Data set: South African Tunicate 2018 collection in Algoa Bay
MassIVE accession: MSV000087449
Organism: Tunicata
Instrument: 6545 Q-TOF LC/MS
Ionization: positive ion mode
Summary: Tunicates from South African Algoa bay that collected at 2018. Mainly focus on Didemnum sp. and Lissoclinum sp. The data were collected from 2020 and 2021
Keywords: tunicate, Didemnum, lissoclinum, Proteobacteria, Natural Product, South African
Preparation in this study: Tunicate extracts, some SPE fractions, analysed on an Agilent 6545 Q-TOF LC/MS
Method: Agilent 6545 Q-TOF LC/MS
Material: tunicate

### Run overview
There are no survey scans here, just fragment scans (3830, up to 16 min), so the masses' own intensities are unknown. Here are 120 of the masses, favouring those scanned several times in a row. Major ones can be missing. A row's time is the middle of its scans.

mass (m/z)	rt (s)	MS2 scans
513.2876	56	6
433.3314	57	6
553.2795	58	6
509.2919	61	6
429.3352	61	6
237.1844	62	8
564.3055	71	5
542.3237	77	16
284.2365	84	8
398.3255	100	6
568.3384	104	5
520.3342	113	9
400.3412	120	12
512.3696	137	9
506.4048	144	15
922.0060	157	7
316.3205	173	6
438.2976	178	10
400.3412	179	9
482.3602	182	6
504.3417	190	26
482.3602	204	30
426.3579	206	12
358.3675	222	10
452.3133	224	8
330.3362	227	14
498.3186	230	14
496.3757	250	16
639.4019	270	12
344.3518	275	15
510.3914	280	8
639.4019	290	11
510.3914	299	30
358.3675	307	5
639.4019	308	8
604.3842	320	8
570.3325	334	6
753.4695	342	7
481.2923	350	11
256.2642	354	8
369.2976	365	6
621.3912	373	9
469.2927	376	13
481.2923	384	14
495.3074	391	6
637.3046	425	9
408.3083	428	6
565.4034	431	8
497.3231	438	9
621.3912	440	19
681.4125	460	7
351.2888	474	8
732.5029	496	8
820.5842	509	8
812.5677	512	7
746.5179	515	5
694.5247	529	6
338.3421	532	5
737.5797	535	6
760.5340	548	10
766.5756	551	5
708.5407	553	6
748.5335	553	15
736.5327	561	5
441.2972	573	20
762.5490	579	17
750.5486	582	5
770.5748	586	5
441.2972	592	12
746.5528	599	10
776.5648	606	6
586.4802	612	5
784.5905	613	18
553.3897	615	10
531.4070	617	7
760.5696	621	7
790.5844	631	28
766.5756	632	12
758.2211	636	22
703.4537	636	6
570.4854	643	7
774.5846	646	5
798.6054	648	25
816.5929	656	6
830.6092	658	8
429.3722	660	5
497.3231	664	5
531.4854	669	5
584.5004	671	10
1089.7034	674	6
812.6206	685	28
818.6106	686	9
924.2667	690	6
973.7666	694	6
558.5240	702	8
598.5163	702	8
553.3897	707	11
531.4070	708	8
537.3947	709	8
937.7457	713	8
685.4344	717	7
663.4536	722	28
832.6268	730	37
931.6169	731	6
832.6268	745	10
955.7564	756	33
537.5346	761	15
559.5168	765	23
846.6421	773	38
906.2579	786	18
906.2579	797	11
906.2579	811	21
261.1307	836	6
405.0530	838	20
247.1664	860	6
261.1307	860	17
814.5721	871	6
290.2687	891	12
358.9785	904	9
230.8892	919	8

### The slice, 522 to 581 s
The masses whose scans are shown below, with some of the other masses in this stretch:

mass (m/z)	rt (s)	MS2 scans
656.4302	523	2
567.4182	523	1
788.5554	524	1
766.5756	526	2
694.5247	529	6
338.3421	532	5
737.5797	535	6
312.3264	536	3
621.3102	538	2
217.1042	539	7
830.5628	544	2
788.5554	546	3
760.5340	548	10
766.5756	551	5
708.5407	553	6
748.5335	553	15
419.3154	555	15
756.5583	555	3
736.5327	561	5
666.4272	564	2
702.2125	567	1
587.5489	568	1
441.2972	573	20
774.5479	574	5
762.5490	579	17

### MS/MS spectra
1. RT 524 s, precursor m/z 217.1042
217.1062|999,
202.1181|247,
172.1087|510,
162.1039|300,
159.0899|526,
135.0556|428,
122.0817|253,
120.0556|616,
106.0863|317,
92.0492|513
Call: Low-mass fragments fit 92.0492 C6H6N+. Formula: undetermined. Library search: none.

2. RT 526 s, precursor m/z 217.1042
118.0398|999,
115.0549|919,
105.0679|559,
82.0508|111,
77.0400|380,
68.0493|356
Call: Low-mass fragments fit 115.0549 C9H7+, 68.0493 C4H6N+. Formula: undetermined. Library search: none.

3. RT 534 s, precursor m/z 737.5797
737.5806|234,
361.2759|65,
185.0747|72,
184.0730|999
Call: Ion formula probably C39H82N2O8P+. (p = 0.82).
Peak assignments: 184.0730 C5H15NO4P+; 737.5806 C39H82N2O8P+ (precursor)

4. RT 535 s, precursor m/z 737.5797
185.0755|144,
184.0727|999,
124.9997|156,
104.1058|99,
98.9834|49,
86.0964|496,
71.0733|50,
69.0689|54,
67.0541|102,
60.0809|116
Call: Likely the lipid PC 31:0 (C39H78NO8P, [M+NH4]+). (p = 0.71).
Peak assignments: 60.0809 C3H10N+; 67.0541 C5H7+; 69.0689 C5H9+; 86.0964 C5H12N+; 98.9834 H4O4P+; 124.9997 C2H6O4P+; 184.0727 C5H15NO4P+

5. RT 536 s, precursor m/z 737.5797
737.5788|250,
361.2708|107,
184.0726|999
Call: Ion formula probably C39H82N2O8P+. (p = 0.72).
Peak assignments: 184.0726 C5H15NO4P+; 361.2708 C18H37N2O5+; 737.5788 C39H82N2O8P+ (precursor)

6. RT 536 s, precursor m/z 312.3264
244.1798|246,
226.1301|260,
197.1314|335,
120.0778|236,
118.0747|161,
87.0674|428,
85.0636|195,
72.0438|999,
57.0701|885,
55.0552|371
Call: Ion formula probably C20H42NO+. (p = 0.74).
Peak assignments: 57.0701 C4H9+; 72.0438 C3H6NO+

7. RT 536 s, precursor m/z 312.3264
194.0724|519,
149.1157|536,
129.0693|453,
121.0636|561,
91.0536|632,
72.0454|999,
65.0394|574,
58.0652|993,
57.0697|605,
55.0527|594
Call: Ion formula probably C20H42NO+. This scan alone may not settle the call.

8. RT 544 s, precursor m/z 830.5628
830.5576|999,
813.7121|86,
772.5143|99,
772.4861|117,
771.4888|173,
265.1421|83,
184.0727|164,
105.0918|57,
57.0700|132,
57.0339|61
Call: Precursor loses C3H9N to 771.4888. Low-mass fragments fit 105.0918 C5H13O2+, 57.0700 C4H9+, 57.0339 C3H5O+. Formula: undetermined. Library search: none.

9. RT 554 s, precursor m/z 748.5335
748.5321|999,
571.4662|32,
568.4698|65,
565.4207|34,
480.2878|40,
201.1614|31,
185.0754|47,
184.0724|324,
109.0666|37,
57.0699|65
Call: Precursor loses C6H12O6 to 568.4698. Low-mass fragments fit 57.0699 C4H9+. Formula: undetermined. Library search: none.

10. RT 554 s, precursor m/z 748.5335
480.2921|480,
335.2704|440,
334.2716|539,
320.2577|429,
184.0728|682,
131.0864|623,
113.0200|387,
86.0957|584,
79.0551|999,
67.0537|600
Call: Low-mass fragments fit 86.0957 C5H12N+, 67.0537 C5H7+. Formula: undetermined. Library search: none.

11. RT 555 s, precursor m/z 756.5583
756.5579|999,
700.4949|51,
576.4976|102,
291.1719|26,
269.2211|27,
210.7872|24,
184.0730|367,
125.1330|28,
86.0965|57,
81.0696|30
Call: Precursor loses C4H8 to 700.4949, C6H12O6 to 576.4976. Low-mass fragments fit 125.1330 C9H17+, 86.0965 C5H12N+, 81.0696 C6H9+. Formula: undetermined. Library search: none.

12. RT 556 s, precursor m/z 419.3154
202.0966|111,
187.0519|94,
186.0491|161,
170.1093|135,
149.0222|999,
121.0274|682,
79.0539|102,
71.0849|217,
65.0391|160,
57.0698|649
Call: C26H43O4+; most likely C26H42O4 as [M+H]+. No structure assigned. This scan alone may not settle the call. (p = 0.84).
Chance of each structure for C26H42O4 [M+H]+: Diisononyl phthalate, CC(C)CCCCCCOC(=O)c1ccccc1C(=O)OCCCCCCC(C)C, p=5%; Bis(3,5,5-trimethylhexyl) phthalate, CC(CCOC(=O)c1ccccc1C(=O)OCCC(C)CC(C)(C)C)CC(C)(C)C, p=5%; CC(C)CCCCCCCOC(=O)c1ccccc1C(=O)OCCCCCC(C)C, p=3%; other, p=87%
Peak assignments: 57.0698 C4H9+; 65.0391 C5H5+; 71.0849 C5H11+; 79.0539 C6H7+; 121.0274 C7H5O2+; 149.0222 C8H5O3+; 170.1093 C13H14+•

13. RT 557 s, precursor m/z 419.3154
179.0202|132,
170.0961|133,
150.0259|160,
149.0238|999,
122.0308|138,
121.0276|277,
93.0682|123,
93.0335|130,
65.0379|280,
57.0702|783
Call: [M+H]+ of C26H42O4; a weak lead is Diisononyl phthalate, CC(C)CCCCCCOC(=O)c1ccccc1C(=O)OCCCCCCC(C)C or something close to it. (p = 0.57). Class: Benzene and substituted derivatives.
Peak assignments: 57.0702 C4H9+; 65.0379 C5H5+; 93.0335 C6H5O+; 121.0276 C7H5O2+; 149.0238 C8H5O3+

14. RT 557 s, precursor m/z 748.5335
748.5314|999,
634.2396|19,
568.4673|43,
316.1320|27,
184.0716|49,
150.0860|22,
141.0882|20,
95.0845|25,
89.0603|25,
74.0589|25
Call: Precursor loses C6H12O6 to 568.4673. Low-mass fragments fit 89.0603 C4H9O2+. Possible markers: 89.0603 (polyethylene glycol unit). Formula: undetermined. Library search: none.

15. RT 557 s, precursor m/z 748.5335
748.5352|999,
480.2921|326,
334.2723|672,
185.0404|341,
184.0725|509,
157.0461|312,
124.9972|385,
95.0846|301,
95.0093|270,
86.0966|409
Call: Low-mass fragments fit 95.0846 C7H11+, 86.0966 C5H12N+. Formula: undetermined. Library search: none.

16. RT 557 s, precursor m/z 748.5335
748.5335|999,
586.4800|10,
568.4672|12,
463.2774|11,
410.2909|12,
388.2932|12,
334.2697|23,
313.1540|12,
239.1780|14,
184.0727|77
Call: Precursor loses C6H10O5 to 586.4800, C6H12O6 to 568.4672. Formula: undetermined. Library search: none.

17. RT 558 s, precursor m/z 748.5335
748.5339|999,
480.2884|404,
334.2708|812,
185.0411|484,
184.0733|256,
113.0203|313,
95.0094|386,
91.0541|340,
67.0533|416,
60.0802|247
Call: Low-mass fragments fit 91.0541 C7H7+, 67.0533 C5H7+, 60.0802 C3H10N+. Possible markers: 91.0541 (benzyl or tropylium). Formula: undetermined. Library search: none.

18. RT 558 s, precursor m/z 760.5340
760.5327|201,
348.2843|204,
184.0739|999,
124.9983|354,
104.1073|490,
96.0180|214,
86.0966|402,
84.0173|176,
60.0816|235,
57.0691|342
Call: Low-mass fragments fit 104.1073 C5H14NO+, 86.0966 C5H12N+, 60.0816 C3H10N+, 57.0691 C4H9+. Possible markers: 104.1073 (choline). Formula: undetermined. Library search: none.

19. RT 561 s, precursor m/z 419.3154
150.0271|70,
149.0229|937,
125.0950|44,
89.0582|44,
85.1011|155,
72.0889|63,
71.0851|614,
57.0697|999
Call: Diisononyl phthalate, C26H42O4, [M+H]+, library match (level 2). SMILES CC(C)CCCCCCOC(=O)c1ccccc1C(=O)OCCCCCCC(C)C The spectrum does not separate it from Maxacalcitol (C=C1C(=CC=C2CCCC3(C)C2CCC3C(C)OCCC(C)(C)O)CC(O)CC1O).
Peak assignments: 57.0697 C4H9+; 71.0851 C5H11+; 85.1011 C6H13+; 149.0229 C8H5O3+

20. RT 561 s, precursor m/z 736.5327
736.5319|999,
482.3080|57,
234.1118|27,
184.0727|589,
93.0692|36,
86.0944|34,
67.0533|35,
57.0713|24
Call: C42H75NO7P+; most likely C42H74NO7P as [M+H]+. No structure assigned. (p = 0.89). Class: Glycerophospholipids.
Peak assignments: 67.0533 C5H7+; 93.0692 C7H9+; 184.0727 C5H15NO4P+; 234.1118 C13H16NO3+; 736.5319 C42H75NO7P+ (precursor)

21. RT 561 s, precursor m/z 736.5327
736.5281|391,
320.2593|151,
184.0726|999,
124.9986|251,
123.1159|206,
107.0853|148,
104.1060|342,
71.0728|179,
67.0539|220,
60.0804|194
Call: Low-mass fragments fit 123.1159 C9H15+, 107.0853 C8H11+, 104.1060 C5H14NO+, 67.0539 C5H7+, 60.0804 C3H10N+. Possible markers: 104.1060 (choline). Formula: undetermined. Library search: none.

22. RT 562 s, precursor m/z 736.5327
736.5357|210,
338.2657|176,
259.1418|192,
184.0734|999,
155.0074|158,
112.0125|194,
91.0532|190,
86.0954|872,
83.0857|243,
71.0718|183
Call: Low-mass fragments fit 83.0857 C6H11+. Formula: undetermined. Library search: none.

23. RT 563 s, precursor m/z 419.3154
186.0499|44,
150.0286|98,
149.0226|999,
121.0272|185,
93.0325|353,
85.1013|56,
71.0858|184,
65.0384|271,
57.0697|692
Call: Diisononyl phthalate, C26H42O4, [M+H]+, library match (level 2). SMILES CC(C)CCCCCCOC(=O)c1ccccc1C(=O)OCCCCCCC(C)C Regioisomers cannot be ruled out by MS2. Compound class: Benzenoids > Benzene and substituted derivatives.
Peak assignments: 57.0697 C4H9+; 65.0384 C5H5+; 71.0858 C5H11+; 93.0325 C6H5O+; 149.0226 C8H5O3+

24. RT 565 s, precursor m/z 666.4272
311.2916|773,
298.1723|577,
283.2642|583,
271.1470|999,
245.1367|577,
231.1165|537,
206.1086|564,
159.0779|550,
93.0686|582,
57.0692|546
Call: Low-mass fragments fit 57.0692 C4H9+. Formula: undetermined. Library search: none.

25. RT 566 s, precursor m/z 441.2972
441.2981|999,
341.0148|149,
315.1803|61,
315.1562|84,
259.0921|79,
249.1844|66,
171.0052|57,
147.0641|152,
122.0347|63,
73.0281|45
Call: Ion formula probably C26H42NaO4+. This scan alone may not settle the call.

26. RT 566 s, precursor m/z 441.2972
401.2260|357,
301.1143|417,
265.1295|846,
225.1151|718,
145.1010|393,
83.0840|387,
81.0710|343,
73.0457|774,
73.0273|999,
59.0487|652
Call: Composition C26H42NaO4+; not identified further. This scan alone may not settle the call. Much of the strong signal is not assigned to this ion.

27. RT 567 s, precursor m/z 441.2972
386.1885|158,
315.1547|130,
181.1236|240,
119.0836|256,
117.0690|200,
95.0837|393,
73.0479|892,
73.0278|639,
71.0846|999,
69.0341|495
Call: C26H42NaO4+; most likely C26H42O4 as [M+Na]+. No structure assigned. (p = 0.74). Class: Benzene and substituted derivatives. This scan alone may not settle the call.
Chance of each structure for C26H42O4 [M+Na]+: Diisononyl phthalate, CC(C)CCCCCCOC(=O)c1ccccc1C(=O)OCCCCCCC(C)C, p=35%; Bis(3,5,5-trimethylhexyl) phthalate, CC(CCOC(=O)c1ccccc1C(=O)OCCC(C)CC(C)(C)C)CC(C)(C)C, p=4%; Dinonyl phthalate, CCCCCCCCCOC(=O)c1ccccc1C(=O)OCCCCCCCCC, p=3%; 2-O-(4-methyloctyl) 1-O-nonyl benzene-1,2-dicarboxylate, CCCCCCCCCOC(=O)c1ccccc1C(=O)OCCCC(C)CCCC, p=3%; other, p=55%
Peak assignments: 69.0341 C4H5O+; 71.0846 C5H11+; 73.0278 C3H5O2+; 117.0690 C9H9+

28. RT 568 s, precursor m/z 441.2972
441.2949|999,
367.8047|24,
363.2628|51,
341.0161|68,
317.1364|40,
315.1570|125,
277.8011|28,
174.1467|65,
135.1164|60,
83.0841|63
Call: C26H42NaO4+; most likely C26H42O4 as [M+Na]+. No structure assigned.

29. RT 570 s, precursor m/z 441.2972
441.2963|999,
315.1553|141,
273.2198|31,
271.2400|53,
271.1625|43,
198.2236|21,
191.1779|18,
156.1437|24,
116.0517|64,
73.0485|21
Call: C26H42NaO4+; most likely C26H42O4 as [M+Na]+. No structure assigned. (p = 0.79). Class: Benzene and substituted derivatives.
Chance of each structure for C26H42O4 [M+Na]+: Diisononyl phthalate, CC(C)CCCCCCOC(=O)c1ccccc1C(=O)OCCCCCCC(C)C, p=44%; Bis(3,5,5-trimethylhexyl) phthalate, CC(CCOC(=O)c1ccccc1C(=O)OCCC(C)CC(C)(C)C)CC(C)(C)C, p=4%; CCCCC(CC)CCOC(=O)c1ccccc1C(=O)OCC(C)CCC(C)CC, p=4%; Dinonyl phthalate, CCCCCCCCCOC(=O)c1ccccc1C(=O)OCCCCCCCCC, p=3%; other, p=45%
Peak assignments: 315.1553 C17H24NaO4+ (loss of C9H18); 441.2963 C26H42NaO4+ (precursor)

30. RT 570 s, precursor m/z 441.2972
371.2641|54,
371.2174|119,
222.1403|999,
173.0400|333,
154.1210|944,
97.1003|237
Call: [M+Na]+ of C26H42O4; a weak lead is Diisononyl phthalate, CC(C)CCCCCCOC(=O)c1ccccc1C(=O)OCCCCCCC(C)C or something close to it. (p = 0.52). Class: Benzene and substituted derivatives. This scan alone may not settle the call.
Peak assignments: 97.1003 C7H13+; 222.1403 C17H18+•; 371.2174 C21H32NaO4+ (loss of C5H10)

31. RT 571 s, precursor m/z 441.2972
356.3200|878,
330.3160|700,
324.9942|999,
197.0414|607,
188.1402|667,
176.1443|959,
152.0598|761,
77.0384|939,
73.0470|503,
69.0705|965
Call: Ion formula probably C26H42NaO4+. This scan alone may not settle the call.

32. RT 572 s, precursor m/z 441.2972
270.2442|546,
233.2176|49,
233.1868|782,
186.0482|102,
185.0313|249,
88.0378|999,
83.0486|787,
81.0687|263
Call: Composition C26H42NaO4+; not identified further. This scan alone may not settle the call.

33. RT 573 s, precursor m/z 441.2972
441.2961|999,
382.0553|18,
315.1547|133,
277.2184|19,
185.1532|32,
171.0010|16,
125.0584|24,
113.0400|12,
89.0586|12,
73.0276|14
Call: C26H42NaO4+; most likely C26H42O4 as [M+Na]+. No structure assigned. (p = 0.71). Class: Benzene and substituted derivatives.
Peak assignments: 73.0276 C3H5O2+; 185.1532 C11H21O2+; 315.1547 C17H24NaO4+ (loss of C9H18); 441.2961 C26H42NaO4+ (precursor)

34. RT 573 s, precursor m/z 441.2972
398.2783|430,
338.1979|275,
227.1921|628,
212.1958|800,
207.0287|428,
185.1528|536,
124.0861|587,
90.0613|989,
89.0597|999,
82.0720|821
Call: Composition C26H42NaO4+; not identified further. This scan alone may not settle the call. Much of the strong signal is not assigned to this ion.

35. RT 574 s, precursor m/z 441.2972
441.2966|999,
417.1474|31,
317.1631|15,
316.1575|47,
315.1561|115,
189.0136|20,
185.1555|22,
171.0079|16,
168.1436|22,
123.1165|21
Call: Likely Diisononyl phthalate, CC(C)CCCCCCOC(=O)c1ccccc1C(=O)OCCCCCCC(C)C or a close isomer (C26H42O4, [M+Na]+).

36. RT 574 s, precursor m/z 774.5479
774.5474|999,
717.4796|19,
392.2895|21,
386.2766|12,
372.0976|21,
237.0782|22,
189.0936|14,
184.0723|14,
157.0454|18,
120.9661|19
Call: The ion is best explained as C45H77NO7P+.
Peak assignments: 184.0723 C5H15NO4P+; 237.0782 C15H11NO2+•; 372.0976 C19H19NO5P+; 774.5474 C45H77NO7P+ (precursor)

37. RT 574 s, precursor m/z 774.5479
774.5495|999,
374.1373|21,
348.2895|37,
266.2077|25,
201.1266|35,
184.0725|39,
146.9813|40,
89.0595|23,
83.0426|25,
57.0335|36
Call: Low-mass fragments fit 89.0595 C4H9O2+, 57.0335 C3H5O+. Possible markers: 89.0595 (polyethylene glycol unit). Formula: undetermined. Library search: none.

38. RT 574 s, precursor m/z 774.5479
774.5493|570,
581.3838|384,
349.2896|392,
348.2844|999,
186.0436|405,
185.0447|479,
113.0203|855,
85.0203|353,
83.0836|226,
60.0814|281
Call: Low-mass fragments fit 60.0814 C3H10N+. Formula: undetermined. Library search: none.

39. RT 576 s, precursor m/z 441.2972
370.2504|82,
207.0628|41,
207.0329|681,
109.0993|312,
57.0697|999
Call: Composition C26H42NaO4+; not identified further. (p = 0.92). Class: Benzene and substituted derivatives. This scan alone may not settle the call.
Peak assignments: 57.0697 C4H9+; 207.0628 C9H12NaO4+

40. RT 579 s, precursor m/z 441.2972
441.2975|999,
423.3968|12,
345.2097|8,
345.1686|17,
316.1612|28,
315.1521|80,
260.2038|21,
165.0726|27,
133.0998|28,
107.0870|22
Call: Ion formula probably C26H42NaO4+.

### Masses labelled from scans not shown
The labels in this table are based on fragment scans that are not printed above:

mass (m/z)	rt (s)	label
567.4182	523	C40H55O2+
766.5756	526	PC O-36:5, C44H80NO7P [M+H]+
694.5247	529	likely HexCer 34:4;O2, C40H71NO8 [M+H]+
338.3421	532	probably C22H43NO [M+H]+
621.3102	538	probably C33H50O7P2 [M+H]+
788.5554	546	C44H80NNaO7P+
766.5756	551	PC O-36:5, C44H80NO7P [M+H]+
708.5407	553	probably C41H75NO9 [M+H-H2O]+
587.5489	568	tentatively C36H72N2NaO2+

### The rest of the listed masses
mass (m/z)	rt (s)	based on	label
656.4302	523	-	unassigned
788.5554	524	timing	probably [M+Na]+ of the molecule that gives 766.5756 (PC O-36:5)
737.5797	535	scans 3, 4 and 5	likely PC 31:0, C39H78NO8P [M+NH4]+
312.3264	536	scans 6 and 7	tentatively C20H42NO+
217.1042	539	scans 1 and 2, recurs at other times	unassigned (perhaps background, or a peak's tail)
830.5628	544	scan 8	unassigned
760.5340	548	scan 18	unassigned
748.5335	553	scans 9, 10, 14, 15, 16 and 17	unassigned
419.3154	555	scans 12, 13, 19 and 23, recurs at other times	putatively Diisononyl phthalate or an isomer, C26H42O4 [M+H]+, usually a lab contaminant (perhaps background, or a peak's tail)
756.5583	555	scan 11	unassigned
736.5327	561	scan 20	probably C42H74NO7P [M+H]+
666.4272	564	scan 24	unassigned
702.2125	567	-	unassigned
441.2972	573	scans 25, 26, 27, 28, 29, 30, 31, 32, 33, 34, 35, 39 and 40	likely Diisononyl phthalate or an isomer, C26H42O4 [M+Na]+, usually a lab contaminant
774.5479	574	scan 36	C45H77NO7P+
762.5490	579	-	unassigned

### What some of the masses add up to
- At 526 s, 2 masses probably come from one molecule, PC O-36:5 (C44H80NO7P): 766.5756 [M+H]+ and 788.5554 [M+Na]+.